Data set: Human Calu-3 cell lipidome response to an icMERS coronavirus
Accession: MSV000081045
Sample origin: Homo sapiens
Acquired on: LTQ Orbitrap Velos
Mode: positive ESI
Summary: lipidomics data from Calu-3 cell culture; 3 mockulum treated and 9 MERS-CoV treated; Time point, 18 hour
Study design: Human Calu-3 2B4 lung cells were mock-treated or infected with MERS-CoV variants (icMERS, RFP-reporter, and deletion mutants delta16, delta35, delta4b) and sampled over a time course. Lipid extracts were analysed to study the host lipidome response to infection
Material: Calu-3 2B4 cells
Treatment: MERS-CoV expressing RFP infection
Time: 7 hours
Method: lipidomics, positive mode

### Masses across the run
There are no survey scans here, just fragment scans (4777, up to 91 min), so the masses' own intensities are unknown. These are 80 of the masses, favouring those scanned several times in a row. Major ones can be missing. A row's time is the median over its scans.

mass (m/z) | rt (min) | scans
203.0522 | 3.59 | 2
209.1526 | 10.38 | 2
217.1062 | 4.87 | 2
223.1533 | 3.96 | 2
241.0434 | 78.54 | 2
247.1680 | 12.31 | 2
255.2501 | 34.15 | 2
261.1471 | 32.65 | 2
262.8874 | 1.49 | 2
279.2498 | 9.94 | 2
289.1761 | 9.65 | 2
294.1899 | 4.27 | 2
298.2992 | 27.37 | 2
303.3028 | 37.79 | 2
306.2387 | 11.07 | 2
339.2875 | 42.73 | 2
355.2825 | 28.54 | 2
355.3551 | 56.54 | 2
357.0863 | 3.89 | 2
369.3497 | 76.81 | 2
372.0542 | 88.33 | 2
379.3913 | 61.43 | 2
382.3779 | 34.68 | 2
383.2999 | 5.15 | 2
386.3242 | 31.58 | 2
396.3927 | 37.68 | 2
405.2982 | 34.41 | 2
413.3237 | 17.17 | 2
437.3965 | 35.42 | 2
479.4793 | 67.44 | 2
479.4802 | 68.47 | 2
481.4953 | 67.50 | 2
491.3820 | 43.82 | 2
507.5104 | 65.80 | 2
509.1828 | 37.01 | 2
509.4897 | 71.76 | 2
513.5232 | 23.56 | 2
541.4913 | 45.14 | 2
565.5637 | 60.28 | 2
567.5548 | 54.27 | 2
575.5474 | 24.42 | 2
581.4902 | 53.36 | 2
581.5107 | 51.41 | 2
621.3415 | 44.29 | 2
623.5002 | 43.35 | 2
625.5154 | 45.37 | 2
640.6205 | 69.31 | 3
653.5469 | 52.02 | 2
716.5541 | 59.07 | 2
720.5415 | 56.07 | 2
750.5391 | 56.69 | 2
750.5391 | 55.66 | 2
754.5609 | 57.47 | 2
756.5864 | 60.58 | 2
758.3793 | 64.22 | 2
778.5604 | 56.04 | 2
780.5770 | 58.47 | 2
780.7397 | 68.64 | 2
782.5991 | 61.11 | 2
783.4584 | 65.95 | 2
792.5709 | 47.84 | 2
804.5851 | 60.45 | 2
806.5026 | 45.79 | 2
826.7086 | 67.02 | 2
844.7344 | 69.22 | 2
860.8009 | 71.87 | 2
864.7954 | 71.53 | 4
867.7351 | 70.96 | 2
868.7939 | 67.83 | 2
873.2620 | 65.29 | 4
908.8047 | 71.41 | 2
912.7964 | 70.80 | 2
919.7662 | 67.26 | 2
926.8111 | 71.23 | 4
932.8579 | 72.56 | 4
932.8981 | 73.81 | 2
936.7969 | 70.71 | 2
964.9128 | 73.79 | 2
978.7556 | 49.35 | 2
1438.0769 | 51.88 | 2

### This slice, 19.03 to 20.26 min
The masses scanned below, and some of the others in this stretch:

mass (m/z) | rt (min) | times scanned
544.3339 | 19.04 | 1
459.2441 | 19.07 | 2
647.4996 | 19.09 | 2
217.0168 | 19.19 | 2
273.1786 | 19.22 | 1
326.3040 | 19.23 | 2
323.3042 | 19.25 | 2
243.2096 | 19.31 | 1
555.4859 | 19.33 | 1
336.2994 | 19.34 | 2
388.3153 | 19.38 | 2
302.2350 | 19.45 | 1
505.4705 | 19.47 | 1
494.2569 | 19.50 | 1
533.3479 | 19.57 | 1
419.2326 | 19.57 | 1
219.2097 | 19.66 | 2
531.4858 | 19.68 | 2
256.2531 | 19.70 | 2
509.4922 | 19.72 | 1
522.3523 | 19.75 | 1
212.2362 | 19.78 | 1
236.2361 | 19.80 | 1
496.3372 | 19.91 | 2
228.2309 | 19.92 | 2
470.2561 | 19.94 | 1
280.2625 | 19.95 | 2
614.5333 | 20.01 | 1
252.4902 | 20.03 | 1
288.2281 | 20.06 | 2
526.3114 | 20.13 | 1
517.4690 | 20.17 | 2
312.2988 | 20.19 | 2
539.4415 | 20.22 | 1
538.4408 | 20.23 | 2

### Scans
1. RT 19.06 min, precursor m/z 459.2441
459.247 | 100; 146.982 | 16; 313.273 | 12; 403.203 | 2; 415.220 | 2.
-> Tentatively C=COP(=O)(O)OCC(O)COC(=O)CCCCCCCCCCCCCCC or a related isomer (C21H41O7P, [M+Na]+). Likely class: Glycerophospholipids.
Fragment ions:
m/z 146.982 C2H5NaO4P+
m/z 313.273 C19H37O3+
m/z 415.220 C19H37NaO6P+
m/z 459.247 precursor
Candidates for C21H41O7P [M+Na]+, with the chance of each:
C=COP(=O)(O)OCC(O)COC(=O)CCCCCCCCCCCCCCC 25%
CCCCCCCCCCCCCCCC(=O)OCC(O)COP1(=O)OCCO1 (in silico) 10%
other 65%

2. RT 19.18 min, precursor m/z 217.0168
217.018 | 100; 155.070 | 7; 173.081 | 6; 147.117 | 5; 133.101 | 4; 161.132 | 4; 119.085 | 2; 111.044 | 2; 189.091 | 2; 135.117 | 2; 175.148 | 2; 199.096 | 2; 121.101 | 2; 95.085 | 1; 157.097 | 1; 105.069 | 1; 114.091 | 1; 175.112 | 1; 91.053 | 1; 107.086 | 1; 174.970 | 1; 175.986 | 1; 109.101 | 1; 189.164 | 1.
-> By mass alone: 111.044 C6H7O2+.

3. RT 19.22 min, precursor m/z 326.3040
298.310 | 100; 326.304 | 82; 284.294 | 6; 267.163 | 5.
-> The ion is C20H40NO2+.
Fragment ions:
m/z 284.294 C18H38NO+
m/z 298.310 C19H40NO+
m/z 326.304 precursor

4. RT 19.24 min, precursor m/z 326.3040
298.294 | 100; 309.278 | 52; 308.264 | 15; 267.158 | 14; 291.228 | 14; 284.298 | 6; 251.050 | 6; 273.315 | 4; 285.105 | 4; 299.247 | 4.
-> Best ion formula, uncertain: C20H40NO2+. Much of the strong signal is not assigned to this ion.

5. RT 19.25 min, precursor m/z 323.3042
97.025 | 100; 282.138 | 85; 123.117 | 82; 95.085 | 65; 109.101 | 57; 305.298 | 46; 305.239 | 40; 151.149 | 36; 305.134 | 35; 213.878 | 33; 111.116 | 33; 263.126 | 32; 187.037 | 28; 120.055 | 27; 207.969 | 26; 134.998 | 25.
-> Best ion formula, uncertain: C20H39N2O+.

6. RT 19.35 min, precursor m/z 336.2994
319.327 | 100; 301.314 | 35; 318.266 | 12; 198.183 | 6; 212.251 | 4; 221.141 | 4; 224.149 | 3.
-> Best ion formula, uncertain: C20H38N3O+. This scan alone may not settle the call. Much of the strong signal is not assigned to this ion.

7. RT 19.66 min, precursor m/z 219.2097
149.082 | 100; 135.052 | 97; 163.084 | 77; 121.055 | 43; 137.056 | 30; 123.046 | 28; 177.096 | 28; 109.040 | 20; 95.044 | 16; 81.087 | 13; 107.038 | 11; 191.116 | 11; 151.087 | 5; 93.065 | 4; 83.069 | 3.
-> The ion is C16H27+. This scan alone may not settle the call. Much of the strong signal is not assigned to this ion.

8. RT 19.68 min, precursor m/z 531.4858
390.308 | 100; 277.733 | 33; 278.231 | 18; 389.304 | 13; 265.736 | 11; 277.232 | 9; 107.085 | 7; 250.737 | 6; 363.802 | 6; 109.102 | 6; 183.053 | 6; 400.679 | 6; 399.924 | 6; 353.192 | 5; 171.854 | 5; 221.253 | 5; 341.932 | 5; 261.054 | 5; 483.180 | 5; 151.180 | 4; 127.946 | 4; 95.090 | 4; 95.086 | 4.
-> Best ion formula, uncertain: C34H63N2O2+. This scan alone may not settle the call. Much of the strong signal is not assigned to this ion.

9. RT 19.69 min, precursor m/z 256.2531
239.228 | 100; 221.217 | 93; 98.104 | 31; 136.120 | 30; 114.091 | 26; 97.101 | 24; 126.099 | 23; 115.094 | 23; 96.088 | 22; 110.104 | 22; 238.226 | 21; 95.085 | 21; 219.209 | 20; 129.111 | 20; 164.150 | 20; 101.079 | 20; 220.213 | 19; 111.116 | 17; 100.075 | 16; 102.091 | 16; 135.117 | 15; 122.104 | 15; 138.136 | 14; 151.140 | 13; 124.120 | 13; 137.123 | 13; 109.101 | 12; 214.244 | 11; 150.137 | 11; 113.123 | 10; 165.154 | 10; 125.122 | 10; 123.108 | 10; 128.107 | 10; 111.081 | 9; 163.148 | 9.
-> Neutral losses: NH3 to 239.228, H2O + NH3 to 221.217, C2H2O to 214.244.

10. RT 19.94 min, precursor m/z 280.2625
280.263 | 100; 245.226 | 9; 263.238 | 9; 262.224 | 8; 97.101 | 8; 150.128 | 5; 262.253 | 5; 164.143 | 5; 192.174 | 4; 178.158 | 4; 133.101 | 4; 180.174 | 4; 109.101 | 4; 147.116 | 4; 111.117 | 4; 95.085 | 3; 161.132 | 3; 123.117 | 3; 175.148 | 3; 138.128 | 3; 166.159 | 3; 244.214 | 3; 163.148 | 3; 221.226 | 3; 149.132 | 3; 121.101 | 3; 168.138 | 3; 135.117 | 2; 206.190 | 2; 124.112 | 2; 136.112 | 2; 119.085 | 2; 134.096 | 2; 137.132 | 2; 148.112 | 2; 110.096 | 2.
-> Ion C18H34NO+, likely [M+H]+ of C18H33NO; structure open.
Fragment ions:
m/z 95.085 C7H11+
m/z 97.101 C7H13+
m/z 109.101 C8H13+
m/z 110.096 C7H12N+
m/z 111.117 C8H15+
m/z 119.085 C9H11+
m/z 121.101 C9H13+
m/z 123.117 C9H15+
m/z 124.112 C8H14N+
m/z 133.101 C10H13+
m/z 134.096 C9H12N+
m/z 135.117 C10H15+
m/z 136.112 C9H14N+
m/z 137.132 C10H17+
m/z 138.128 C9H16N+
m/z 147.116 C11H15+
m/z 148.112 C10H14N+
m/z 149.132 C11H17+
m/z 150.128 C10H16N+
m/z 163.148 C12H19+
m/z 164.143 C11H18N+
m/z 166.159 C11H20N+
m/z 168.138 C10H18NO+
m/z 178.158 C12H20N+
m/z 180.174 C12H22N+
m/z 192.174 C13H22N+
m/z 206.190 C14H24N+
m/z 221.226 C16H29+
m/z 245.226 C18H29+
m/z 262.253 C18H32N+
m/z 280.263 precursor

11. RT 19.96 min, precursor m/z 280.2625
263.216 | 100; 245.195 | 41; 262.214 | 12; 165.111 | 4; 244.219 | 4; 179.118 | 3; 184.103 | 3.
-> The ion is C18H34NO+. This scan alone may not settle the call. Much of the strong signal is not assigned to this ion.

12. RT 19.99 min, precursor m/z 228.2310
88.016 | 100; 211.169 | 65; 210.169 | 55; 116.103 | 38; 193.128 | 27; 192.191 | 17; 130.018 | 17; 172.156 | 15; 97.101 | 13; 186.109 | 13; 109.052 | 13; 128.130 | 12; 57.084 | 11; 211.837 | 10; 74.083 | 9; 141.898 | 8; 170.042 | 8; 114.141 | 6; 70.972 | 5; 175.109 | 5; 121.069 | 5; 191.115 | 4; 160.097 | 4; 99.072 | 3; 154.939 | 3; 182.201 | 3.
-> Best ion formula, uncertain: C14H30NO+. Much of the strong signal is not assigned to this ion.

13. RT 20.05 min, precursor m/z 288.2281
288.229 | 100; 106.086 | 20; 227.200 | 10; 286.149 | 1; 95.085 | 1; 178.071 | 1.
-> The ion is C17H31NNaO+. This ion alone may not settle the call.

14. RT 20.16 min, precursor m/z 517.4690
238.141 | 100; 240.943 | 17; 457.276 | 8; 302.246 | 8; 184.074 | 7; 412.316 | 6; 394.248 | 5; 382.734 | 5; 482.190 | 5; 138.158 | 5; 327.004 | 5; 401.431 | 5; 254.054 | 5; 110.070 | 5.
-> Best ion formula, uncertain: C31H62N2NaO2+. This ion alone may not settle the call.

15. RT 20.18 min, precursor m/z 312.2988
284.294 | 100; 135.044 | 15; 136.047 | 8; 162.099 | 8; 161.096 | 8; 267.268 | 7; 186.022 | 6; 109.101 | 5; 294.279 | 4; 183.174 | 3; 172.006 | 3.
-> Formula candidates: C18H38N3O+ 0.23.

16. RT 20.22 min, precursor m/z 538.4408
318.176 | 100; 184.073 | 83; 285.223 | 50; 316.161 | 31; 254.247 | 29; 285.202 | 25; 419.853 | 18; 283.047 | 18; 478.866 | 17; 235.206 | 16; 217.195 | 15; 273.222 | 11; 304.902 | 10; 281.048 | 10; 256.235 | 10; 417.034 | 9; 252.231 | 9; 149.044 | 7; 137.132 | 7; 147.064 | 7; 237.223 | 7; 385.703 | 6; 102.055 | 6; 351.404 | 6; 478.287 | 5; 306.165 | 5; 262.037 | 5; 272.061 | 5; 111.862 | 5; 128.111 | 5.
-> By mass alone: 149.044 C5H9O5+, 137.132 C10H17+, 102.055 C4H8NO2+.

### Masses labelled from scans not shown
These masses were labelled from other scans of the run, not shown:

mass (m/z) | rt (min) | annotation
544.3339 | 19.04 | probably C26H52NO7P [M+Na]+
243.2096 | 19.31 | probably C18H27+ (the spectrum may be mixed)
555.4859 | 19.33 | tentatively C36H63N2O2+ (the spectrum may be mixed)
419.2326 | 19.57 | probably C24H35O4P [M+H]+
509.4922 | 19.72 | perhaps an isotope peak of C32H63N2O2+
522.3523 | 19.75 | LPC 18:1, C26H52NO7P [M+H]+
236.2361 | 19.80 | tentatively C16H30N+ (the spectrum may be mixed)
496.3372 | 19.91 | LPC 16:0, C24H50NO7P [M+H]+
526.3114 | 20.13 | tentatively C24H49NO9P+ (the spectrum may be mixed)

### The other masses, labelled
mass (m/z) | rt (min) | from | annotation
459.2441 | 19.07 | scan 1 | tentatively C=COP(=O)(O)OCC(O)COC(=O)CCCCCCCCCCCCCCC or an isomer, C21H41O7P [M+Na]+
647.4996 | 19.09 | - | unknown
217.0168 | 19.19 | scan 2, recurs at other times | unknown (perhaps background, or a peak's tail)
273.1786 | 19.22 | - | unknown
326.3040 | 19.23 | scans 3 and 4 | C20H40NO2+
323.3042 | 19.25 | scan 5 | tentatively C20H39N2O+
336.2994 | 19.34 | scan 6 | tentatively C20H38N3O+ (the spectrum may be mixed)
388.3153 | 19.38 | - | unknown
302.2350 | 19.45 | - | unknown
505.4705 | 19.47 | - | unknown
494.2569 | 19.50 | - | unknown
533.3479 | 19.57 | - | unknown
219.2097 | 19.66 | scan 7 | probably C16H27+ (the spectrum may be mixed)
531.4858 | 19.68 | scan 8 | tentatively C34H63N2O2+ (the spectrum may be mixed)
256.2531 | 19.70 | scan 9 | unknown
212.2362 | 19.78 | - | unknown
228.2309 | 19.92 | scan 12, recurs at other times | tentatively C14H30NO+ (the spectrum may be mixed) (perhaps background, or a peak's tail)
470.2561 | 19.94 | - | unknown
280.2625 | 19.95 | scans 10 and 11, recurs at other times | probably C18H33NO [M+H]+ (perhaps background, or a peak's tail)
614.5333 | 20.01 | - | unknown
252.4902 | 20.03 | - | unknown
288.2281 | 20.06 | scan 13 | probably C17H31NNaO+
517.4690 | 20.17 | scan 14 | tentatively C31H62N2NaO2+
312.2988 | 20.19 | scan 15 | unknown
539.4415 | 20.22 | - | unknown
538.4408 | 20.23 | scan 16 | unknown